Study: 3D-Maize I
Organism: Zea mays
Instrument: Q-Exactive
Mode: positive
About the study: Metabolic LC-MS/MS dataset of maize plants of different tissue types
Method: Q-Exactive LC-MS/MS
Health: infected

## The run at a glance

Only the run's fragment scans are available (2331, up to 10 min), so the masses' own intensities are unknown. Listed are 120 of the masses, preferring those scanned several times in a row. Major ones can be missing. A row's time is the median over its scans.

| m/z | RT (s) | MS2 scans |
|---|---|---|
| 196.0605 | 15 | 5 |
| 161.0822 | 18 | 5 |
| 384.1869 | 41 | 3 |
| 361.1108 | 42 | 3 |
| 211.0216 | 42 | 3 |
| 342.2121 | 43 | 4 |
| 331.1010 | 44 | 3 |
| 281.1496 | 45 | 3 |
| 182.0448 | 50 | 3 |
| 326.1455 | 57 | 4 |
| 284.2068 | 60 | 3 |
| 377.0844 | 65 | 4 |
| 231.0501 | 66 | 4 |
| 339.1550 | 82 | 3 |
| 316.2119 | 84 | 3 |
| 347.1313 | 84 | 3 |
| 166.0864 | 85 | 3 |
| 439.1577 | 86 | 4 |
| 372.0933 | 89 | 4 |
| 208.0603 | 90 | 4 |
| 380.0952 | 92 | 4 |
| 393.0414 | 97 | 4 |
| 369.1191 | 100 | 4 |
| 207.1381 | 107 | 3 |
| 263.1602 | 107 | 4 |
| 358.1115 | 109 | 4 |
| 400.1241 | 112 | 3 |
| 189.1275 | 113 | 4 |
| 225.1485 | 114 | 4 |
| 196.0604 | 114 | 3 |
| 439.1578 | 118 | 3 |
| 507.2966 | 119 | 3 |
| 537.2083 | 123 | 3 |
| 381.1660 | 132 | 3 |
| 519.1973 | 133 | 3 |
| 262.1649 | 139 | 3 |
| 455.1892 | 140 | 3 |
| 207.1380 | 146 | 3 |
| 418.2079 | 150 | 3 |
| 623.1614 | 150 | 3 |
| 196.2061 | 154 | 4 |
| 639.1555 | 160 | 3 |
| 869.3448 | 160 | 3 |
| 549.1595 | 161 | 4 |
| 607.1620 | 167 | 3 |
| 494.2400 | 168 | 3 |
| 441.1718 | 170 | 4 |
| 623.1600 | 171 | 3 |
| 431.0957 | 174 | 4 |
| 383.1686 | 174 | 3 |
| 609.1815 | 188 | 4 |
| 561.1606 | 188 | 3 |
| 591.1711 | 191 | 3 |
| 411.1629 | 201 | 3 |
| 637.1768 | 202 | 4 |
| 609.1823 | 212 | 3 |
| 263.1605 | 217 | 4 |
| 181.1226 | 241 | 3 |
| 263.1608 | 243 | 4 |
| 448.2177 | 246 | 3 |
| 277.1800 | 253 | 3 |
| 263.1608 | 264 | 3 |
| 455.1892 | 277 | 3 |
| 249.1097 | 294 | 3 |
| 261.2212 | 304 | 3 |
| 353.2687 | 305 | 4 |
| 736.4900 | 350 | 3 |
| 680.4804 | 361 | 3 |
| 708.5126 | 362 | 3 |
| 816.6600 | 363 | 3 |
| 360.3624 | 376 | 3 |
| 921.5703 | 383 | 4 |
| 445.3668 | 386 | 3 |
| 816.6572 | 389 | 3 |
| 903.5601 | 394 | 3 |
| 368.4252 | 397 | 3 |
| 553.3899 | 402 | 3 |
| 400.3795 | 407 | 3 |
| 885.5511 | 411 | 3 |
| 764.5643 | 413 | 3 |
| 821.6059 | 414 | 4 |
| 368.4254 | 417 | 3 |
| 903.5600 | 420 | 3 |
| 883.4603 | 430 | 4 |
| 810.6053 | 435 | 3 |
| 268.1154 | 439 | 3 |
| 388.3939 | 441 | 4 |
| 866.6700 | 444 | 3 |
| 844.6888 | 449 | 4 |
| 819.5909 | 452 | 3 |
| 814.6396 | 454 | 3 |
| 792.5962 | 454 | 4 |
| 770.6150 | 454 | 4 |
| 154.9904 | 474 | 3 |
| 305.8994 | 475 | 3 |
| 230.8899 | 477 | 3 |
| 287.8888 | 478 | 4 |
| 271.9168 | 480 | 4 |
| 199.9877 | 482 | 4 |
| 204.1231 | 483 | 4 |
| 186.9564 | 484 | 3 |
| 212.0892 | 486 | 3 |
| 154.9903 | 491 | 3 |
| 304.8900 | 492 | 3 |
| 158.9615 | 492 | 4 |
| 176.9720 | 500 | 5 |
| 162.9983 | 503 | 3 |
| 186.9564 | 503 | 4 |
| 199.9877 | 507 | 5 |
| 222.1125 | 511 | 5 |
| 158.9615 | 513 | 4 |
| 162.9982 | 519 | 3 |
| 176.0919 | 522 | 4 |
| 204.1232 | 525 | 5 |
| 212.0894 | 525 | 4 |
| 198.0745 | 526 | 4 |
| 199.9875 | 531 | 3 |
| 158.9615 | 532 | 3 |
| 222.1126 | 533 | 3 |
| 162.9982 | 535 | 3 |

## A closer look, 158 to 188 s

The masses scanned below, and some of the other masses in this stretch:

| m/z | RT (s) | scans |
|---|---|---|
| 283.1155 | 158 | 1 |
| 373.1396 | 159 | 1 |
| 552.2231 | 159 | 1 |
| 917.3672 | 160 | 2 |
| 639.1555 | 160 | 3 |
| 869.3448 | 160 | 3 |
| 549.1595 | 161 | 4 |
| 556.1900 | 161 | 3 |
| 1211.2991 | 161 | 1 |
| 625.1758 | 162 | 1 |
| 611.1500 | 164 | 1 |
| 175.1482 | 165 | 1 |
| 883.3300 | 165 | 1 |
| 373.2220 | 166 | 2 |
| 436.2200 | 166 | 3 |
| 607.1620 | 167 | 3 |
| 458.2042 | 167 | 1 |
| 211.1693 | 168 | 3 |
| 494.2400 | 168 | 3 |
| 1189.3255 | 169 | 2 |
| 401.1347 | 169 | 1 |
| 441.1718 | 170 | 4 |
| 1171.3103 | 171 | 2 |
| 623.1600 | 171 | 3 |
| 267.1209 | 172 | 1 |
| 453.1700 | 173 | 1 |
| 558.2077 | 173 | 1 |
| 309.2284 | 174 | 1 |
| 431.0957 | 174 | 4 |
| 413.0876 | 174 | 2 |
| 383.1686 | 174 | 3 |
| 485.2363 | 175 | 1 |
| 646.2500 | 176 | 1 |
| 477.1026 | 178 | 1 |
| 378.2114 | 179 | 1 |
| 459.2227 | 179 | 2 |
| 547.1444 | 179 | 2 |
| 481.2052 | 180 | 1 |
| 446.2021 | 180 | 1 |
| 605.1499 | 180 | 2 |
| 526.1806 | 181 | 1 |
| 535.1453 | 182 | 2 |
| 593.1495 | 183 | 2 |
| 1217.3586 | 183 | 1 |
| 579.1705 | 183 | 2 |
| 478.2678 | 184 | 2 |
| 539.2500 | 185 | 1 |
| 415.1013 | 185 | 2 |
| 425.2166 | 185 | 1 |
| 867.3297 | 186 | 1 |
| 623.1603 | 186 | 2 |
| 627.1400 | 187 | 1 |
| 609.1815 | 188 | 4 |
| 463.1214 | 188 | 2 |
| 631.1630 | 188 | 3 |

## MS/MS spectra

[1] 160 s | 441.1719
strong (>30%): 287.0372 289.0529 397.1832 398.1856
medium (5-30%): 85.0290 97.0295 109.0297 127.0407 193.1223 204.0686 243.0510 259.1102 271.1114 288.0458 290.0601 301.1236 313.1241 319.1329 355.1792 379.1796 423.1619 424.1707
Neutral losses: H2O to 423.1619, CO2 to 397.1832. Likely formula C19H30O10 ([M+Na]+, ion C19H30NaO10+). This scan alone may not settle the call.
Possible structures for C19H30O10 [M+Na]+ (probability):
  CC(C)C1=CC(OC2OC(COC(=O)CC(=O)O)C(O)C(O)C2O)C(C)(O)CC1: 0.15
  C=CC(C)(O)CCC=C(C)COC1OC(COC(=O)CC(=O)O)C(O)C(O)C1O (in silico): 0.04
  not listed: 0.81

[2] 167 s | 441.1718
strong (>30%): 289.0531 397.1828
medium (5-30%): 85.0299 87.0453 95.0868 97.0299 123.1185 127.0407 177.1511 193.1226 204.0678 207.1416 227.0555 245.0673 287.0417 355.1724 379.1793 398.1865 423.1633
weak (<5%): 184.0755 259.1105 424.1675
Neutral losses: H2O to 423.1633, CO2 to 397.1828, C3H2O3 to 355.1724. No confident formula. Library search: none.

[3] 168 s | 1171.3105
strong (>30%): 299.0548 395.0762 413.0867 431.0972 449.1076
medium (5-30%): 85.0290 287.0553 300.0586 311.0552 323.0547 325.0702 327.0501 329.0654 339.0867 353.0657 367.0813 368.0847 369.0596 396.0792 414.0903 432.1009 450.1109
Ion formula probably C54H59O29+. This ion alone may not settle the call.

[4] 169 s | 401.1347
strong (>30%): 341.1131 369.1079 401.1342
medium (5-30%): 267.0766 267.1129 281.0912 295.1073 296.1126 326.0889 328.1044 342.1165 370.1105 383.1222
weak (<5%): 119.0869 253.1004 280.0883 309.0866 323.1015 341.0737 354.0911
The ion is best explained as C21H22FN2O3S+.

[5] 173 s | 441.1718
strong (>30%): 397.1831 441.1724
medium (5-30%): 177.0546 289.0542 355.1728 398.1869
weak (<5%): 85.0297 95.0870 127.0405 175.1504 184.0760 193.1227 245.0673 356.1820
Neutral losses: CO2 to 397.1831, C3H2O3 to 355.1728. Likely formula C19H30O10 ([M+Na]+, ion C19H30NaO10+).

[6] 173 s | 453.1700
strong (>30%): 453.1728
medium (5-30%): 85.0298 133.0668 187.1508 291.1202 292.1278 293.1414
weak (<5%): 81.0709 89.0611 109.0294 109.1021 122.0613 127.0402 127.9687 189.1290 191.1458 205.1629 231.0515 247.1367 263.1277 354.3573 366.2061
Fragments with one fitting formula: 109.1021 C8H13+, 109.0294 C6H5O2+, 81.0709 C6H9+. No confident formula. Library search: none.

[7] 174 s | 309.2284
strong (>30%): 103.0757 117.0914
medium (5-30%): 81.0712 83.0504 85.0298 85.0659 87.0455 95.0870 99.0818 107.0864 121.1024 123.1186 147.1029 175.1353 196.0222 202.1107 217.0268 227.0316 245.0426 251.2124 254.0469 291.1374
Likely formula C15H32O6 ([M+H]+, ion C15H33O6+). Class: Organooxygen compounds.

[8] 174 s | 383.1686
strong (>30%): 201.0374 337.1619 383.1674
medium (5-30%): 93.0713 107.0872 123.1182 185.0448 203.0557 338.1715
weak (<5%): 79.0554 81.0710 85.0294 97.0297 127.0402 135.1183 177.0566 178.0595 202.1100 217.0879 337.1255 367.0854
Likely formula C17H28O8 ([M+Na]+, ion C17H28NaO8+).

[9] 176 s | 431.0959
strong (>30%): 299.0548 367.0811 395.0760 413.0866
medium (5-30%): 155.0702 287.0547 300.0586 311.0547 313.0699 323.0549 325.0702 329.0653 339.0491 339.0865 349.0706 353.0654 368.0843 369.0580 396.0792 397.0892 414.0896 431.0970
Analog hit: a known compound | O=C1c2c(O)cc(O)cc2OC(c2ccc(O)c(OC3OC(CO)C(O)C(O)C3O)c2)C1O | [M+H-H2O]+ | delta -18.0106 | -H2O. Ion formula C21H19O10+. The link is tentative.

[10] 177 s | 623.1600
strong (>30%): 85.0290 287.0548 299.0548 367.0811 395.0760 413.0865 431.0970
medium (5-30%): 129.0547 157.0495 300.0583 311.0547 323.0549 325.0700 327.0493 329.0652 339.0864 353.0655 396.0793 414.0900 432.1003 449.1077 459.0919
Likely formula C28H30O16 ([M+H]+, ion C28H31O16+).

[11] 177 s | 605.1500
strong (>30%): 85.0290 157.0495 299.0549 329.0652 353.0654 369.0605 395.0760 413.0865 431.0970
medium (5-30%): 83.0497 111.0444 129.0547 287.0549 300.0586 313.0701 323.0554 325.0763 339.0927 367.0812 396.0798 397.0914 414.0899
Likely formula C28H28O15 ([M+H]+, ion C28H29O15+). Class: Flavonoids.

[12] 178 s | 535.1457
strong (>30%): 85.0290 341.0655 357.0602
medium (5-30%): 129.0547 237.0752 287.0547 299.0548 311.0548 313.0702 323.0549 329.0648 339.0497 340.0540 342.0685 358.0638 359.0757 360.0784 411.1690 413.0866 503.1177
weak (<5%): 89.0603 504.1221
Ion formula C25H27O13+; adduct and structure open. This scan alone may not settle the call.

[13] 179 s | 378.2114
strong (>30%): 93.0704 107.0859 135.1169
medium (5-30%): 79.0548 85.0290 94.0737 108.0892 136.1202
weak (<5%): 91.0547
Likely formula C17H28O8 ([M+NH4]+, ion C17H32NO8+).

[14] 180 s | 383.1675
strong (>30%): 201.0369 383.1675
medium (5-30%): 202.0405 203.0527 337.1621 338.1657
Neutral losses: CH2O2 to 337.1621. Likely formula C17H28O8 ([M+Na]+, ion C17H28NaO8+).

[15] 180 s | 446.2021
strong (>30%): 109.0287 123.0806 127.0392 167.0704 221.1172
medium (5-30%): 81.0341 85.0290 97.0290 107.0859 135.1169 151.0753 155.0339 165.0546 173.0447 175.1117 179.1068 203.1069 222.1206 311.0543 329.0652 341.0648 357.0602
Fragments with one fitting formula: 135.1169 C10H15+, 109.0287 C6H5O2+, 107.0859 C8H11+, 97.0290 C5H5O2+, 85.0290 C4H5O2+. Tentative formulas, best first: C20H32NO10+ 0.77. The first would be C20H28O10 as [M+NH4]+. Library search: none.

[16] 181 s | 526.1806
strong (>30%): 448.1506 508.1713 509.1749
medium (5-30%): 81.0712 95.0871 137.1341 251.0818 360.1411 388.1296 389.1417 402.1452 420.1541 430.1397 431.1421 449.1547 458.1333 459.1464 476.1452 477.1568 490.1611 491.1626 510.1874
Neutral losses: H2O to 508.1713, 2 H2O to 490.1611. No confident formula. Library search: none.

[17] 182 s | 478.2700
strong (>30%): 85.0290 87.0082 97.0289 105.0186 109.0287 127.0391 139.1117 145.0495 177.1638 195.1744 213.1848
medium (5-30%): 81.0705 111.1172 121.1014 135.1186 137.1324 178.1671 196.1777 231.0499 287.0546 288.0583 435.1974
Fragments with one fitting formula: 109.0287 C6H5O2+, 105.0186 C3H5O4+, 97.0289 C5H5O2+, 87.0082 C3H3O3+, 85.0290 C4H5O2+. Tentative formulas, best first: C28H36N3O4+ 0.21. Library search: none.

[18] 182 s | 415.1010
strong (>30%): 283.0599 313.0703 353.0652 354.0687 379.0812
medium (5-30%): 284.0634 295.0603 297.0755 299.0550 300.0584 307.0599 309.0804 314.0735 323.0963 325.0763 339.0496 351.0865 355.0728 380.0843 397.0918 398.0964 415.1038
Ion formula C21H19O9+; adduct and structure open. Class: Flavonoids. Possibly formed in the source.

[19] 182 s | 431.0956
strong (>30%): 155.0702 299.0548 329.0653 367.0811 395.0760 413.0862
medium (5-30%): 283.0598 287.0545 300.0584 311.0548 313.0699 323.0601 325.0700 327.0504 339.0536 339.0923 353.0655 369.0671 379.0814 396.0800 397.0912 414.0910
Neutral losses: H2O to 413.0862, 2 H2O to 395.0760, CH2O2 + H2O to 367.0811, C5H8O4 to 299.0548. Likely formula C21H18O10 ([M+H]+, ion C21H19O10+). Class: Flavonoids.
Possible structures for C21H18O10 [M+H]+ (probability):
  Derhamnosylmaysin, CC1OC(c2c(O)cc3oc(-c4ccc(O)c(O)c4)cc(=O)c3c2O)C(O)C(O)C1=O: 0.12
  not listed: 0.88

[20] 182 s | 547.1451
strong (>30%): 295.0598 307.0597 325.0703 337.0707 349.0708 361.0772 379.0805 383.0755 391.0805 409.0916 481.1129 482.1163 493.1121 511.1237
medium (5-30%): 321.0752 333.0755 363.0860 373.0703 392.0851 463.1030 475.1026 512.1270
Neutral losses: 2 H2O to 511.1237. Ion formula C26H27O13+; adduct and structure open. Class: Flavonoids.

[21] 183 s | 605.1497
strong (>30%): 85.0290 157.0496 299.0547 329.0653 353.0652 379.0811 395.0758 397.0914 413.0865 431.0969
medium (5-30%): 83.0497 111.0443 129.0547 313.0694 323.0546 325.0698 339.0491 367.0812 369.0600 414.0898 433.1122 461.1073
Likely formula C28H28O15 ([M+H]+, ion C28H29O15+). Class: Flavonoids.

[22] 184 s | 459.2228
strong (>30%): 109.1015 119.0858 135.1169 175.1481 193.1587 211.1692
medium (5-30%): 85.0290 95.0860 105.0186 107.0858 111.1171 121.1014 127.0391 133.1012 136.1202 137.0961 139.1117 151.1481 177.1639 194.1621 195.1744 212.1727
Neutral losses: C12H20O10 to 135.1169. Tentatively CC1=CC(=O)CC(C)(C)C1CCC(C)OC1OC(COC(=O)CC(=O)O)C(O)C(O)C1O or a related isomer (C22H34O10, [M+H]+). Class: Fatty Acyls.

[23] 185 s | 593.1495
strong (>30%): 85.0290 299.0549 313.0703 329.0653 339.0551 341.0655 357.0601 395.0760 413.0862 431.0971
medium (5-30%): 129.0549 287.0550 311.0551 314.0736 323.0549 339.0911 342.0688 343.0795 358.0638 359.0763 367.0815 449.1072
Likely formula C27H28O15 ([M+H]+, ion C27H29O15+). Class: Flavonoids.

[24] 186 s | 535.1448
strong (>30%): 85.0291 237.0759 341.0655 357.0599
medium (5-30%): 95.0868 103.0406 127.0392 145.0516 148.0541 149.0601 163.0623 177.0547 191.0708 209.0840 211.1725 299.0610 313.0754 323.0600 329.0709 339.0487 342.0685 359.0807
Ion formula C25H27O13+; adduct and structure open.
Possible structures for C25H26O13 [M+H]+ (probability):
  COc1cc(-c2coc3cc4c(c(OC)c3c2=O)OCO4)cc(OC)c1OC1OC(CO)C(O)C(O)C1O: 0.06
  COC(=O)c1c(C)c2c(c(OC)c1OC1OC(CO)C(O)C(O)C1O)C(=O)c1ccc(OC)c(O)c1C2=O (in silico): 0.05
  not listed: 0.89

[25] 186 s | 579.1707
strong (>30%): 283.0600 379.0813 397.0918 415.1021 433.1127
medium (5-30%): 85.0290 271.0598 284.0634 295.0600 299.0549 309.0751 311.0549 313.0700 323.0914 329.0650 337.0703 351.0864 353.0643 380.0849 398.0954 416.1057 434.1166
Neutral losses: C6H10O4 to 433.1127. Likely isovitexin 2''-O-rhamnoside, CC1OC(OC2C(c3c(O)cc4oc(-c5ccc(O)cc5)cc(=O)c4c3O)OC(CO)C(O)C2O)C(O)C(O)C1O or a close isomer (C27H30O14, [M+H]+).

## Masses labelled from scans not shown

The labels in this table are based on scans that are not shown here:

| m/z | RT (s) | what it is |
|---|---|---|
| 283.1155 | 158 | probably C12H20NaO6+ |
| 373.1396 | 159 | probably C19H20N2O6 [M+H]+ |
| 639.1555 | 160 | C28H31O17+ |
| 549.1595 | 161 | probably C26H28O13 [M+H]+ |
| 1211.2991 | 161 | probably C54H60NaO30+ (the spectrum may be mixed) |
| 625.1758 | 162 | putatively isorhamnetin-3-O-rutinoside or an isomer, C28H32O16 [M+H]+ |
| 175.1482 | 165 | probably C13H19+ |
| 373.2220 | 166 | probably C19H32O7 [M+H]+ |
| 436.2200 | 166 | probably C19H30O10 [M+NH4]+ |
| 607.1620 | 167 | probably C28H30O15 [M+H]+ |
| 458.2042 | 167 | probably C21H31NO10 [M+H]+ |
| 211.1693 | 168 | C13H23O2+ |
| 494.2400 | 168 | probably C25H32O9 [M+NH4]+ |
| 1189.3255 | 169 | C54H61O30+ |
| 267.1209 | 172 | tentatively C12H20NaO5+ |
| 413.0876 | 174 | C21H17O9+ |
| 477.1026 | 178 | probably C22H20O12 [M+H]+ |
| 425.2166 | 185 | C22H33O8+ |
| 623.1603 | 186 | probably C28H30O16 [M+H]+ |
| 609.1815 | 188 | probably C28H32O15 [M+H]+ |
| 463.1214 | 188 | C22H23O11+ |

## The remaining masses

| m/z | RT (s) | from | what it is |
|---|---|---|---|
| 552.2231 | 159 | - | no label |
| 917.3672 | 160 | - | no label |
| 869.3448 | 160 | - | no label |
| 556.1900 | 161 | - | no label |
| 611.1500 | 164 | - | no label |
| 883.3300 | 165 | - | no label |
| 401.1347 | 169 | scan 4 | C21H22FN2O3S+ |
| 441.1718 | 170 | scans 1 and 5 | probably C19H30O10 [M+Na]+ |
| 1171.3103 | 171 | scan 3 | tentatively C54H59O29+ |
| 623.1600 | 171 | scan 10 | probably C28H30O16 [M+H]+ |
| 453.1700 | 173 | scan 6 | no label |
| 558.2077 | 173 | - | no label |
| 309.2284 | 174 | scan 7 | probably C15H32O6 [M+H]+ |
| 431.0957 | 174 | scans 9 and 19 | probably C21H18O10 [M+H]+ |
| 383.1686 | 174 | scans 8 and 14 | probably C17H28O8 [M+Na]+ |
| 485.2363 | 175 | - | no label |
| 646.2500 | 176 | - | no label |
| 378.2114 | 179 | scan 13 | probably C17H28O8 [M+NH4]+ |
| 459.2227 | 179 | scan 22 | tentatively CC1=CC(=O)CC(C)(C)C1CCC(C)OC1OC(COC(=O)CC(=O)O)C(O)C(O)C1O or an isomer, C22H34O10 [M+H]+ |
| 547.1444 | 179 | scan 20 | C26H27O13+ |
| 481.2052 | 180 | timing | probably [M+Na]+ of the molecule that gives 459.2227 (C22H34O10) |
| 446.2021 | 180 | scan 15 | no label |
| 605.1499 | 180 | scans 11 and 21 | probably C28H28O15 [M+H]+ |
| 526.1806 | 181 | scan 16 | no label |
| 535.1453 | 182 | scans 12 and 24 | probably C25H27O13+ |
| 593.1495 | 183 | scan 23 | probably C27H28O15 [M+H]+ |
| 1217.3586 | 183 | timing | probably [2M+H]+ of the molecule that gives 609.1815 (C28H32O15) |
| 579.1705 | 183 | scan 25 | likely isovitexin 2''-O-rhamnoside or an isomer, C27H30O14 [M+H]+ |
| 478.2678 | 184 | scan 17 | no label |
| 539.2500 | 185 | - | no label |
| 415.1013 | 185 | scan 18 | C21H19O9+ |
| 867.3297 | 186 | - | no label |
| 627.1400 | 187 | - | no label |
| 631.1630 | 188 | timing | probably [M+Na]+ of the molecule that gives 609.1815 (C28H32O15) |

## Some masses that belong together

- At 179 s, 2 masses probably come from one molecule, tentatively CC1=CC(=O)CC(C)(C)C1CCC(C)OC1OC(COC(=O)CC(=O)O)C(O)C(O)C1O or an isomer (C22H34O10): 459.2227 [M+H]+ and 481.2052 [M+Na]+.
- At 188 s, 3 masses probably come from one molecule, C28H32O15: 609.1815 [M+H]+, 631.1630 [M+Na]+ and 1217.3586 [2M+H]+.